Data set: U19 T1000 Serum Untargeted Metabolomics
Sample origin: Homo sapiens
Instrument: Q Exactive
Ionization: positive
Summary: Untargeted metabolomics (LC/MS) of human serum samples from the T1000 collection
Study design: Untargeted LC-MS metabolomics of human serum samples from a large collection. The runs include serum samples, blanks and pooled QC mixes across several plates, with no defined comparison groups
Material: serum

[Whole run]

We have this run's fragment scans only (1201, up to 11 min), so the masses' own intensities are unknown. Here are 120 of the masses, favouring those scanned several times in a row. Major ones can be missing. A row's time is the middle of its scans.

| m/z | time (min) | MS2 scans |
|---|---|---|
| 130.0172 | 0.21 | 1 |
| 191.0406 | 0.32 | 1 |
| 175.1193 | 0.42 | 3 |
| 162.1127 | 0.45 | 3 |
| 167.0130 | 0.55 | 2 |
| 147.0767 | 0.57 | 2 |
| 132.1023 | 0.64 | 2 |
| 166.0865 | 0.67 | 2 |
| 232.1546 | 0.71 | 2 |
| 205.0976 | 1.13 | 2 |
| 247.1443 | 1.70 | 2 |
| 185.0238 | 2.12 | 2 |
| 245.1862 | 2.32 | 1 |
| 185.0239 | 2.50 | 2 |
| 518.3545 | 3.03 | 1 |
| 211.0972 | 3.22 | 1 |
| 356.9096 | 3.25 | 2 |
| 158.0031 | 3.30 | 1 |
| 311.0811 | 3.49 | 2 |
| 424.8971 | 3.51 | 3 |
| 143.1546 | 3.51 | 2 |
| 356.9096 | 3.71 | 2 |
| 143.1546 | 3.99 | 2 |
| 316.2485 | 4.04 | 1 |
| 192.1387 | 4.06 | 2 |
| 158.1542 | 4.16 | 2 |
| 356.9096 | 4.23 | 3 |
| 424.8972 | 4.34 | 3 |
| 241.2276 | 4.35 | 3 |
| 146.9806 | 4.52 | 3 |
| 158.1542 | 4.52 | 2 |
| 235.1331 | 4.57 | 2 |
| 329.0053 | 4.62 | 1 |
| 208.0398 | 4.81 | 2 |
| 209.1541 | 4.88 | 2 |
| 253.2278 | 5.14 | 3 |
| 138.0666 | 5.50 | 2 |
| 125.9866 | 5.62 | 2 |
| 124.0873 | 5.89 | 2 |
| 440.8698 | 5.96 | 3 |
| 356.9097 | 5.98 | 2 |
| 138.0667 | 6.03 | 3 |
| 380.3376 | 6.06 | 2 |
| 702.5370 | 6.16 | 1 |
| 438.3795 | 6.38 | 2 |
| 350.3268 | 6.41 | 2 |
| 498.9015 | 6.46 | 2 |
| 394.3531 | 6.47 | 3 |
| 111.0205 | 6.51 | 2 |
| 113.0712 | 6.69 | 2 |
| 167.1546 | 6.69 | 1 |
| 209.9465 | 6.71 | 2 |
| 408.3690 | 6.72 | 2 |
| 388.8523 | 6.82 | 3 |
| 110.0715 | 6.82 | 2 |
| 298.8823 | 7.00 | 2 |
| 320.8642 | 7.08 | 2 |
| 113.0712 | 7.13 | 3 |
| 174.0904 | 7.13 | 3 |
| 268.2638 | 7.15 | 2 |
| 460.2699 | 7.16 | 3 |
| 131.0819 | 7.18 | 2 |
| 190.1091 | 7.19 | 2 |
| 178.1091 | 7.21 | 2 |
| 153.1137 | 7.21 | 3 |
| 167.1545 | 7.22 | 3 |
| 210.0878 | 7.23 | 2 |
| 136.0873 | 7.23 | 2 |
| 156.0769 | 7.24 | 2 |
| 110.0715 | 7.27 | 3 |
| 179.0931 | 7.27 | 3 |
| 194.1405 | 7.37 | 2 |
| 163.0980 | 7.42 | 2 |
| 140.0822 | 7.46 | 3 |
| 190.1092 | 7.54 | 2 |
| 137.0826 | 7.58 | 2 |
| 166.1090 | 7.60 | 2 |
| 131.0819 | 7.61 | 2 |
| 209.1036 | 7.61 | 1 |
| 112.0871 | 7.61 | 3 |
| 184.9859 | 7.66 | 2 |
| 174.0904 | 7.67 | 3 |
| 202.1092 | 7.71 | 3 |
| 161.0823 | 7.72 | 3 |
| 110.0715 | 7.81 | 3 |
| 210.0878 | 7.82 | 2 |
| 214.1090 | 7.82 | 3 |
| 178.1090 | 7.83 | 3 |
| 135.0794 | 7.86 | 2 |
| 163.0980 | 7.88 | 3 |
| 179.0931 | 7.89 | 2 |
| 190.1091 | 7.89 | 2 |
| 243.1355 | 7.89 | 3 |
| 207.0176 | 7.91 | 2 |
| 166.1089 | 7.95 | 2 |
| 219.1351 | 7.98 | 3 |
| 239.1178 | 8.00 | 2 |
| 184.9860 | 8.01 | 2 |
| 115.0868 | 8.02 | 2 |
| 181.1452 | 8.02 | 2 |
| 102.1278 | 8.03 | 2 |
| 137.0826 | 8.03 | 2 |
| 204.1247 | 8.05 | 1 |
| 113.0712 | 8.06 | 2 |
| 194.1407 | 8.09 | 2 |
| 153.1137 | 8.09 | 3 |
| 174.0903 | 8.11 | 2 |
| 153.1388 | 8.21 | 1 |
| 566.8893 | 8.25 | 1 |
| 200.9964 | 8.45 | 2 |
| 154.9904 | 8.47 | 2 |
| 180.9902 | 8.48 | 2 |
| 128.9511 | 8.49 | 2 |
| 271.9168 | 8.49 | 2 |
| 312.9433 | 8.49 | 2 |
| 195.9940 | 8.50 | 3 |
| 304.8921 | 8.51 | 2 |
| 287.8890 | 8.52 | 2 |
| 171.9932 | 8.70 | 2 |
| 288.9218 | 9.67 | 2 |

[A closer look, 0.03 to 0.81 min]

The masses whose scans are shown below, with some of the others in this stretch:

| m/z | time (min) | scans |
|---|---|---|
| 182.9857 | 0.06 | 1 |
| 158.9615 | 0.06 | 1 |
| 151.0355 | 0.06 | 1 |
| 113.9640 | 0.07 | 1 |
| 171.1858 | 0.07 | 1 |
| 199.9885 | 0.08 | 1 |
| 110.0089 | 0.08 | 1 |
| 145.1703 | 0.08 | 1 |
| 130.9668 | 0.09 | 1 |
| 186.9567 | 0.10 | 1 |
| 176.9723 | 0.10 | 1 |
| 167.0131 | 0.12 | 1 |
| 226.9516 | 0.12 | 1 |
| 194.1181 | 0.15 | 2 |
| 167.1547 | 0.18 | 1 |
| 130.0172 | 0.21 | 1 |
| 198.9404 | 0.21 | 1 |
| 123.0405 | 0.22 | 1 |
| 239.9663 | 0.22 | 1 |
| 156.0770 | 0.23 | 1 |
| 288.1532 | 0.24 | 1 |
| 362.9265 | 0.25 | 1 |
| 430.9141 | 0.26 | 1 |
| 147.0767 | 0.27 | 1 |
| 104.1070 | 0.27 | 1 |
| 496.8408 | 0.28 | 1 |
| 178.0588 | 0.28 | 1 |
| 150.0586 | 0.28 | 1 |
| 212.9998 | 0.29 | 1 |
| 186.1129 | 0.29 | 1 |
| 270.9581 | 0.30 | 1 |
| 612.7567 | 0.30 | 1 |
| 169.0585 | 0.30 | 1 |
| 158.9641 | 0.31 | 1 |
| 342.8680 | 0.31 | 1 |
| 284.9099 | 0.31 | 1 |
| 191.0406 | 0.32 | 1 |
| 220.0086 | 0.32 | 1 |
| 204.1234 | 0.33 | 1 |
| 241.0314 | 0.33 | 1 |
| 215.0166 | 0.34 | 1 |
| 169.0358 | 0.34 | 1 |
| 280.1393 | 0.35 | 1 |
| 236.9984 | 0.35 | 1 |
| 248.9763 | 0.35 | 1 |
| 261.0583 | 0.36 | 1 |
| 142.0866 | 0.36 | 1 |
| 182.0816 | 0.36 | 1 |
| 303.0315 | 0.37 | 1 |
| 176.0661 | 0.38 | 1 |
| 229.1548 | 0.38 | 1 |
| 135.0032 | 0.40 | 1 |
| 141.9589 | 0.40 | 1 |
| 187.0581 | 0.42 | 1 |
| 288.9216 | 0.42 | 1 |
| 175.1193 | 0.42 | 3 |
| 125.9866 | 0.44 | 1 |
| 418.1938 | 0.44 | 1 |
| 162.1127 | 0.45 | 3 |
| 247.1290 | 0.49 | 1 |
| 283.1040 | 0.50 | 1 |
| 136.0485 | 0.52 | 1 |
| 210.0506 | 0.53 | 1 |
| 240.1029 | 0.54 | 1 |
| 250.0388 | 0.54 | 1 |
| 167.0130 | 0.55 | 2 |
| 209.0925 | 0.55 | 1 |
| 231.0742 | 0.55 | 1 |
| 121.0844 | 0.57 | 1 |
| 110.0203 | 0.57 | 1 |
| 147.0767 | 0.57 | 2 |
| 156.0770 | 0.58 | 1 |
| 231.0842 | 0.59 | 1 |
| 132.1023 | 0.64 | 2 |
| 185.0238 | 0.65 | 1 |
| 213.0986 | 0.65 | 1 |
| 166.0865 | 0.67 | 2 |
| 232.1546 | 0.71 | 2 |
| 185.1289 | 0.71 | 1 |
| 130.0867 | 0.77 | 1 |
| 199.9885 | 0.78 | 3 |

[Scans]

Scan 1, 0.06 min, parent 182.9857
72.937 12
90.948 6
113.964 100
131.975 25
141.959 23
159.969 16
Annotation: Reads as inorganic or metal-containing ion. (p = 0.80)

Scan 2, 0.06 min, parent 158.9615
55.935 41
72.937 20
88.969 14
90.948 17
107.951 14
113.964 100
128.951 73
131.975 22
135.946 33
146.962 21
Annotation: Reads as salt cluster ion. (p = 0.80)

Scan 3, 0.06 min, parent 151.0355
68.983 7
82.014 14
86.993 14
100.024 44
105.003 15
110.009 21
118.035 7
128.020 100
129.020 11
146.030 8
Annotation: Probably not a sample metabolite as such: magnesium adduct ion, MgC5H7N2O2+. (p = 0.79)

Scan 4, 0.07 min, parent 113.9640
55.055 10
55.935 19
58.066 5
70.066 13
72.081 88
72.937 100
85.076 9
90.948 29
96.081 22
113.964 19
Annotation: Probably not a sample metabolite as such: iron adduct ion, FeC2H4NO+. This scan alone may not settle the call. (p = 0.95)

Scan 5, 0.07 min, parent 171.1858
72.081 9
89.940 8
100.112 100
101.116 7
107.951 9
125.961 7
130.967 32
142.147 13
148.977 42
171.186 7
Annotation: Ion C10H23N2+, likely [M+H]+ of C10H22N2; structure open. (p = 0.86).
Peak formulas, by exact mass: 171.186: C10H23N2+ (precursor) | 100.112: C6H14N+ | 72.081: C4H10N+
Ranked candidates for C10H22N2 [M+H]+: N,N,N',N'-tetraethylethene-1,2-diamine, CCN(C=CN(CC)CC)CC, p=17% | something else, p=83%

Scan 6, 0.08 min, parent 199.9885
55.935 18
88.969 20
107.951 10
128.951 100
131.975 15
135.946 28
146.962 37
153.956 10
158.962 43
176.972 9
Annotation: Reads as inorganic or metal-containing ion. (p = 0.80)

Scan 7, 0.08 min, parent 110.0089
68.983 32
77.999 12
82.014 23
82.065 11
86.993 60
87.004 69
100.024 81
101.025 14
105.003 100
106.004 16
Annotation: Probably not a sample metabolite as such: magnesium adduct ion, MgC3H4NO2+. (p = 0.96)

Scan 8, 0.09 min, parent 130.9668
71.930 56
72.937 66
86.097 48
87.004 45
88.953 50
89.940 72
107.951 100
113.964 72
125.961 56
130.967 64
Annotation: Probably not a sample metabolite as such: iron adduct ion, FeC2H5NO2+. (p = 0.97)

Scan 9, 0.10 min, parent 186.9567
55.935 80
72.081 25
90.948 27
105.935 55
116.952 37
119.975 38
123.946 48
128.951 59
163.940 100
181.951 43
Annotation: Reads as inorganic or metal-containing ion. (p = 0.80)

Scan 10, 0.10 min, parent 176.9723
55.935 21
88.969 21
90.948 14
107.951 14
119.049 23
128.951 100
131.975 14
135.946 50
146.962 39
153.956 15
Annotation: Reads as inorganic or metal-containing ion. (p = 0.80)

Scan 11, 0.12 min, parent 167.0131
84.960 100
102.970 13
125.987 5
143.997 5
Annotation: Reads as inorganic or metal-containing ion. (p = 0.80)

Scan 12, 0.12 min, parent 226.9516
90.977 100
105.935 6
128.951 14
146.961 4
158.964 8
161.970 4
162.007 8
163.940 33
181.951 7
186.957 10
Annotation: Reads as salt cluster ion. (p = 0.80)

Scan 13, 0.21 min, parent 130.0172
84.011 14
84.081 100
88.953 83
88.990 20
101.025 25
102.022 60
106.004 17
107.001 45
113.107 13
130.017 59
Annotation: Neutral losses: CO to 102.022, CH2O2 to 84.011.

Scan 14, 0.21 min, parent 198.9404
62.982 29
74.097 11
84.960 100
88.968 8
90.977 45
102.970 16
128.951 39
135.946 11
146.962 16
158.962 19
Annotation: Reads as inorganic or metal-containing ion. (p = 0.80)

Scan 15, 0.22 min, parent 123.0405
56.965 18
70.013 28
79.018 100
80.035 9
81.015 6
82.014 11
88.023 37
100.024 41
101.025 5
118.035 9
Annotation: Probably not a sample metabolite as such: magnesium adduct ion, MgC4H7N2O+. This scan alone may not settle the call. (p = 0.85)

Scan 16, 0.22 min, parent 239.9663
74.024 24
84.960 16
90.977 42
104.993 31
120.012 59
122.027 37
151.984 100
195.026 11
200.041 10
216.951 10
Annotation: Probably not a sample metabolite as such: calcium adduct ion, CaC10H4N2OS+. (p = 0.65)

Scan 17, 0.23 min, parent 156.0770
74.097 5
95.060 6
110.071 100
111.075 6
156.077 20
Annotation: Best structure, with high confidence: histidine, NC(Cc1c[nH]cn1)C(=O)O (C6H9N3O2, [M+H]+). (p = 0.91). Class: Carboxylic acids and derivatives.
Peak formulas, by exact mass: 156.077: C6H10N3O2+ (precursor) | 110.071: C5H8N3+ histidine immonium | 95.060: C5H7N2+
Ranked candidates for C6H9N3O2 [M+H]+: histidine, NC(Cc1c[nH]cn1)C(=O)O, p=91% | something else, p=9%

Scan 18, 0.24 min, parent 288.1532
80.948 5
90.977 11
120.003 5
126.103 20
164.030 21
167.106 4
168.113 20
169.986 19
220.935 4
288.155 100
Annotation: By mass alone: 126.103 C6H12N3+.

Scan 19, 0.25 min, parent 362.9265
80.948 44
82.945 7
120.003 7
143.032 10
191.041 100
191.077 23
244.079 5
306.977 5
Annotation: Reads as salt cluster ion. This scan alone may not settle the call. (p = 0.78)

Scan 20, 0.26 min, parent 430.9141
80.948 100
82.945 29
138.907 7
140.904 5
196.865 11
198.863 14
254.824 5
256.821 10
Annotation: Reads as salt cluster ion. (p = 0.80)

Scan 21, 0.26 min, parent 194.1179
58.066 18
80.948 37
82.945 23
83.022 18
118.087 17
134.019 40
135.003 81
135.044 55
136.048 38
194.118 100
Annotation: The ion is C11H16NO2+. This scan alone may not settle the call.

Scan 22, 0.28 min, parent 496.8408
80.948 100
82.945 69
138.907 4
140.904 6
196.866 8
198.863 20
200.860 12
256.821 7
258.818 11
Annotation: Reads as inorganic or metal-containing ion. (p = 0.65)

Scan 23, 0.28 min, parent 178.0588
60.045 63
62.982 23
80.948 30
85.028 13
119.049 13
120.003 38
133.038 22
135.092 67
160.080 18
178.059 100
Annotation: Appears at about the same time as scan 17, and together they fit one molecule, C6H9N3O2, as [M+H]+ there and [M+Na]+ here. So this ion is probably C6H9N3NaO2+.

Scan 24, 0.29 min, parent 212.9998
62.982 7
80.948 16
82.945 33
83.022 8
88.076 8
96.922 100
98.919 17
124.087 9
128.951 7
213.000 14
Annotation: Reads as inorganic or metal-containing ion. (p = 0.80)

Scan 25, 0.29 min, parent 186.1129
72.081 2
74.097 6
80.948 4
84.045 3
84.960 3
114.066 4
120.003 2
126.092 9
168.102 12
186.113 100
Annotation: Ion formula probably C9H16NO3+. (p = 0.81).
Peak formulas, by exact mass: 186.113: C9H16NO3+ (precursor) | 168.102: C9H14NO2+ | 126.092: C7H12NO+ | 84.045: C4H6NO+ | 74.097: C4H12N+ | 72.081: C4H10N+

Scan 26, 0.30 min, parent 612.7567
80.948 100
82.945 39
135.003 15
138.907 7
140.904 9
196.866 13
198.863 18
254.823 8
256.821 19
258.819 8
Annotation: Reads as inorganic or metal-containing ion. (p = 0.80)

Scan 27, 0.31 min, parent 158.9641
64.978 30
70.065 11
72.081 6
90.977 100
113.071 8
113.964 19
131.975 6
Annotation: Reads as salt cluster ion. This scan alone may not settle the call. (p = 0.77)

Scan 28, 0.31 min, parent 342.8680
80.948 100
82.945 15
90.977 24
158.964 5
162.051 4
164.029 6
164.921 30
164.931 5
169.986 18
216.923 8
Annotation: Reads as inorganic or metal-containing ion. (p = 0.80)

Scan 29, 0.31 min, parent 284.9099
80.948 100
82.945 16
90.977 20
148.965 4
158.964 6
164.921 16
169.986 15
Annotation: Reads as inorganic or metal-containing ion. (p = 0.80)

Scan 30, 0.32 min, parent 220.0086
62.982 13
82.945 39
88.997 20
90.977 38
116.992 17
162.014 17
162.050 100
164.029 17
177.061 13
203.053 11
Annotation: Unknown.

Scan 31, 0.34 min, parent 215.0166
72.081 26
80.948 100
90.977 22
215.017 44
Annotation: Reads as inorganic or metal-containing ion. (p = 0.80)

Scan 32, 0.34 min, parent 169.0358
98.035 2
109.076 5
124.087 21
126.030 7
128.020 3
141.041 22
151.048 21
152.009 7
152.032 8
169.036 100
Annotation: Tentatively Uric acid, O=c1[nH]c(=O)c2[nH]c(O)nc2[nH]1 (C5H4N4O3, [M+H]+).

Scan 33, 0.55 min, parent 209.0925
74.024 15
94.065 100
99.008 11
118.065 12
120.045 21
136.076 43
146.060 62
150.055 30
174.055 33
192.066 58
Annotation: Neutral formula C10H12N2O3 ([M+H]+); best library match Kynurenine, SMILES Nc1ccccc1C(=O)CC(N)C(=O)O.
Peak formulas, by exact mass: 192.066: C10H10NO3+ | 174.055: C10H8NO2+ | 150.055: C8H8NO2+ | 146.060: C9H8NO+ | 136.076: C8H10NO+ | 120.045: C7H6NO+ | 118.065: C8H8N+ | 99.008: C4H3O3+ | 94.065: C6H8N+ | 74.024: C2H4NO2+

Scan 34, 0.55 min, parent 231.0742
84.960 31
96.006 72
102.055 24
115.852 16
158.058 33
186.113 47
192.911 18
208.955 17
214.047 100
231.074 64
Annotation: Elutes with scan 33, and together they fit one molecule, C10H12N2O3, as [M+H]+ there and [M+Na]+ here. Likely Kynurenine, Nc1ccccc1C(=O)CC(N)C(=O)O (C10H12N2O3, [M+Na]+). (p = 0.81).
Peak formulas, by exact mass: 231.074: C10H12N2NaO3+ (precursor) | 214.047: C10H9NNaO3+ | 158.058: C8H9NNaO+ | 102.055: C4H8NO2+ | 96.006: C2H3NNaO2+
Ranked candidates for C10H12N2O3 [M+Na]+: Kynurenine, Nc1ccccc1C(=O)CC(N)C(=O)O, p=81% | something else, p=19%

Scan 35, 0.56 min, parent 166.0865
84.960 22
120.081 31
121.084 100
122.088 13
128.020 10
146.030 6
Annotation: The ion is C9H12NO2+. Much of the strong signal is not assigned to this ion.

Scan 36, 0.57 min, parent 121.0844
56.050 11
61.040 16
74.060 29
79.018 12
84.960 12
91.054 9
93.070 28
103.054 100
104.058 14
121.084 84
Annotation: The ion is C8H10N+. The selected precursor is its M+1 isotope peak. (p = 0.97)

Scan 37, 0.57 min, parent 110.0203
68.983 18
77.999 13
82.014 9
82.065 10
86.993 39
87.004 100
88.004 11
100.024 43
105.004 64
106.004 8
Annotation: Reads as inorganic or metal-containing ion. (p = 0.65)

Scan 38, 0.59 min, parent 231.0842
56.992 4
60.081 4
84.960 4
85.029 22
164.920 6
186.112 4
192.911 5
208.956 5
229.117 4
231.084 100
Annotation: Ion formula probably C8H16NaO6+. This scan alone may not settle the call.

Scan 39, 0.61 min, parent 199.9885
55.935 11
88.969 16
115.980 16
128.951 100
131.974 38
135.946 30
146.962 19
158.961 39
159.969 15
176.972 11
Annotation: Reads as inorganic or metal-containing ion. (p = 0.80)

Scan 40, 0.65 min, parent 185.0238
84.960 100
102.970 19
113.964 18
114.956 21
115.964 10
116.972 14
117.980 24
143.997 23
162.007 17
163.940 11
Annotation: Reads as inorganic or metal-containing ion. (p = 0.80)

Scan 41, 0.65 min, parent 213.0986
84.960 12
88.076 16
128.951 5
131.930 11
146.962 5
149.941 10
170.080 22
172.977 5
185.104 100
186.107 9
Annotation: Tentatively CN(C=O)c1c(N)n(C)c(=O)n(C)c1=O (C8H12N4O3, [M+H]+). (p = 0.65).
Peak formulas, by exact mass: 185.104: C7H13N4O2+ | 170.080: C6H10N4O2+• | 88.076: C4H10NO+
Ranked candidates for C8H12N4O3 [M+H]+: CN(C=O)c1c(N)n(C)c(=O)n(C)c1=O, p=65% | something else, p=35%

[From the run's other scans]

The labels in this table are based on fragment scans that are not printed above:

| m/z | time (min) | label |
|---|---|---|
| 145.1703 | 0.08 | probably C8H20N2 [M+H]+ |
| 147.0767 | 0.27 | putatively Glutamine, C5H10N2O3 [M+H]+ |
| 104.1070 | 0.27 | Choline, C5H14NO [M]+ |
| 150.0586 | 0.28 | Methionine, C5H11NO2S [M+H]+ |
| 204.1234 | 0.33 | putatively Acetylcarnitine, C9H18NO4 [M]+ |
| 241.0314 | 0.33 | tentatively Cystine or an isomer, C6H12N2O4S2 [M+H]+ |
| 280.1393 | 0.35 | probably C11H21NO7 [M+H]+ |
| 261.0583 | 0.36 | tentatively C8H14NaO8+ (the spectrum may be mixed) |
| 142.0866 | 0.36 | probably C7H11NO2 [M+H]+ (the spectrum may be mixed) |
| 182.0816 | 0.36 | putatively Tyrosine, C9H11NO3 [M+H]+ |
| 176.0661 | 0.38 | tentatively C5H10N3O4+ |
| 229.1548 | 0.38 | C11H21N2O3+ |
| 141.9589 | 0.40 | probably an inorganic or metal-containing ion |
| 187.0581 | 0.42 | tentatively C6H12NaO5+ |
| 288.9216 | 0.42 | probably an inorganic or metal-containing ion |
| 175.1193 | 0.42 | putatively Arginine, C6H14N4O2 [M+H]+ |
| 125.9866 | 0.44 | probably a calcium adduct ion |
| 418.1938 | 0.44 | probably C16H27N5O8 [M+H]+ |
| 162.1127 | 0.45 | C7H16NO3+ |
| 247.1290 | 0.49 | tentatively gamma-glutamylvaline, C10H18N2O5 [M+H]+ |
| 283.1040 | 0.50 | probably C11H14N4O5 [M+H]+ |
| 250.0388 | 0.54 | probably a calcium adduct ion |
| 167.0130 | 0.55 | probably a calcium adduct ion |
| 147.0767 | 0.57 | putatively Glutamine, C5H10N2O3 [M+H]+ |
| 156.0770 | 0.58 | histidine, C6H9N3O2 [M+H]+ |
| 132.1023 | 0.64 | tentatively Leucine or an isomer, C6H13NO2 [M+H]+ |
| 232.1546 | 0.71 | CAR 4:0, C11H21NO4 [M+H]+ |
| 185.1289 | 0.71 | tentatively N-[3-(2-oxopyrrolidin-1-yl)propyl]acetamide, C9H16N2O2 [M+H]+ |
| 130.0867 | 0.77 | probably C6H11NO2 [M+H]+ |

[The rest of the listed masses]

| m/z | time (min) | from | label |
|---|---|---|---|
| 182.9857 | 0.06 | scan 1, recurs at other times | probably an inorganic or metal-containing ion (perhaps background, or a peak's tail) |
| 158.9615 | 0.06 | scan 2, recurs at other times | probably a salt cluster ion (perhaps background, or a peak's tail) |
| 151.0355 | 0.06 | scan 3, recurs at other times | probably a magnesium adduct ion (perhaps background, or a peak's tail) |
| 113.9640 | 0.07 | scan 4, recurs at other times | probably an iron adduct ion (perhaps background, or a peak's tail) |
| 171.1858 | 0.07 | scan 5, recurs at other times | probably C10H22N2 [M+H]+ (perhaps background, or a peak's tail) |
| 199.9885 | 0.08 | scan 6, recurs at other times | probably an inorganic or metal-containing ion (perhaps background, or a peak's tail) |
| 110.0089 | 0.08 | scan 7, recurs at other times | probably a magnesium adduct ion (perhaps background, or a peak's tail) |
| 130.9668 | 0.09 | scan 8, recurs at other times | probably an iron adduct ion (perhaps background, or a peak's tail) |
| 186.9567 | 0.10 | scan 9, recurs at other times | probably an inorganic or metal-containing ion (perhaps background, or a peak's tail) |
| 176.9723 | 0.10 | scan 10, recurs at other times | probably an inorganic or metal-containing ion (perhaps background, or a peak's tail) |
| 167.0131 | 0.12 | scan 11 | probably an inorganic or metal-containing ion |
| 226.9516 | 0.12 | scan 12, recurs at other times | probably a salt cluster ion (perhaps background, or a peak's tail) |
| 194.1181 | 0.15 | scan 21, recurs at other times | probably C11H16NO2+ (perhaps background, or a peak's tail) |
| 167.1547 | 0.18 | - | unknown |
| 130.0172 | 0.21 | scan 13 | unknown |
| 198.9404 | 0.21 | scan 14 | probably an inorganic or metal-containing ion |
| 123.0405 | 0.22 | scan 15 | probably a magnesium adduct ion |
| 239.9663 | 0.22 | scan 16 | probably a calcium adduct ion |
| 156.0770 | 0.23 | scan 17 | histidine, C6H9N3O2 [M+H]+ |
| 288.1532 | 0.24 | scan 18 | unknown |
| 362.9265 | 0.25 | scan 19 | probably a salt cluster ion |
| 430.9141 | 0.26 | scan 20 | probably a salt cluster ion |
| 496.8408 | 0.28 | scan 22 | probably an inorganic or metal-containing ion |
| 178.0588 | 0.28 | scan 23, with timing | probably [M+Na]+ of the molecule that gives 156.0770 (histidine) |
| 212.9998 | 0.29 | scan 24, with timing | probably [M+2Na-H]+ of the molecule that gives 169.0358 (tentatively Uric acid) |
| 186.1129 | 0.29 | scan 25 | tentatively C9H16NO3+ |
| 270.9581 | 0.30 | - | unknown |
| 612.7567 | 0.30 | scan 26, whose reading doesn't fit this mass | unknown |
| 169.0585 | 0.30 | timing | probably [M+Na]+ of the molecule that gives 147.0767 (putatively Glutamine) |
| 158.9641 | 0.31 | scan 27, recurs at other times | probably a salt cluster ion (perhaps background, or a peak's tail) |
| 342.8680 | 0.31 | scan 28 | probably an inorganic or metal-containing ion |
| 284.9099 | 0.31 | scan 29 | probably an inorganic or metal-containing ion |
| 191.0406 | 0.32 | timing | probably [M+2Na-H]+ of the molecule that gives 147.0767 (putatively Glutamine) |
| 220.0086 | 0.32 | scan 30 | unknown |
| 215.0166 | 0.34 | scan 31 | probably an inorganic or metal-containing ion |
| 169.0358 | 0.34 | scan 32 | tentatively Uric acid, C5H4N4O3 [M+H]+ |
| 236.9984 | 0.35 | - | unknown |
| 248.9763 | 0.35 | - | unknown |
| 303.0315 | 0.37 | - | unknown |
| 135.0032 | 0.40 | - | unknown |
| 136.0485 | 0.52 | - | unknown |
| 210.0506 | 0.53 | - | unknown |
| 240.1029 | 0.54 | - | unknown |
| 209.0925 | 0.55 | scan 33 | putatively Kynurenine, C10H12N2O3 [M+H]+ |
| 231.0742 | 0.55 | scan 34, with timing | probably [M+Na]+ of the molecule that gives 209.0925 (putatively Kynurenine) |
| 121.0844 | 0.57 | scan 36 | perhaps an isotope peak of C8H10N+ |
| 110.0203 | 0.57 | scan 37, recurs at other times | probably an inorganic or metal-containing ion (perhaps background, or a peak's tail) |
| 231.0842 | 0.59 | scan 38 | tentatively C8H16NaO6+ |
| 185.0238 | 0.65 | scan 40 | probably an inorganic or metal-containing ion |
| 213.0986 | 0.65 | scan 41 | tentatively CN(C=O)c1c(N)n(C)c(=O)n(C)c1=O, C8H12N4O3 [M+H]+ |
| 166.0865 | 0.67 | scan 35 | probably C9H12NO2+ (the spectrum may be mixed) |
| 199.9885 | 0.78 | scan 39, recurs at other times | probably an inorganic or metal-containing ion (perhaps background, or a peak's tail) |

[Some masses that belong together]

- At 0.23 min, 2 masses probably come from one molecule, histidine (C6H9N3O2): 156.0770 [M+H]+ and 178.0588 [M+Na]+.
- At 0.27 min, 3 masses probably come from one molecule, putatively Glutamine (C5H10N2O3): 147.0767 [M+H]+, 169.0585 [M+Na]+ and 191.0406 [M+2Na-H]+.
- At 0.34 min, 2 masses probably come from one molecule, tentatively Uric acid (C5H4N4O3): 169.0358 [M+H]+ and 212.9998 [M+2Na-H]+.
- At 0.55 min, 2 masses probably come from one molecule, putatively Kynurenine (C10H12N2O3): 209.0925 [M+H]+ and 231.0742 [M+Na]+.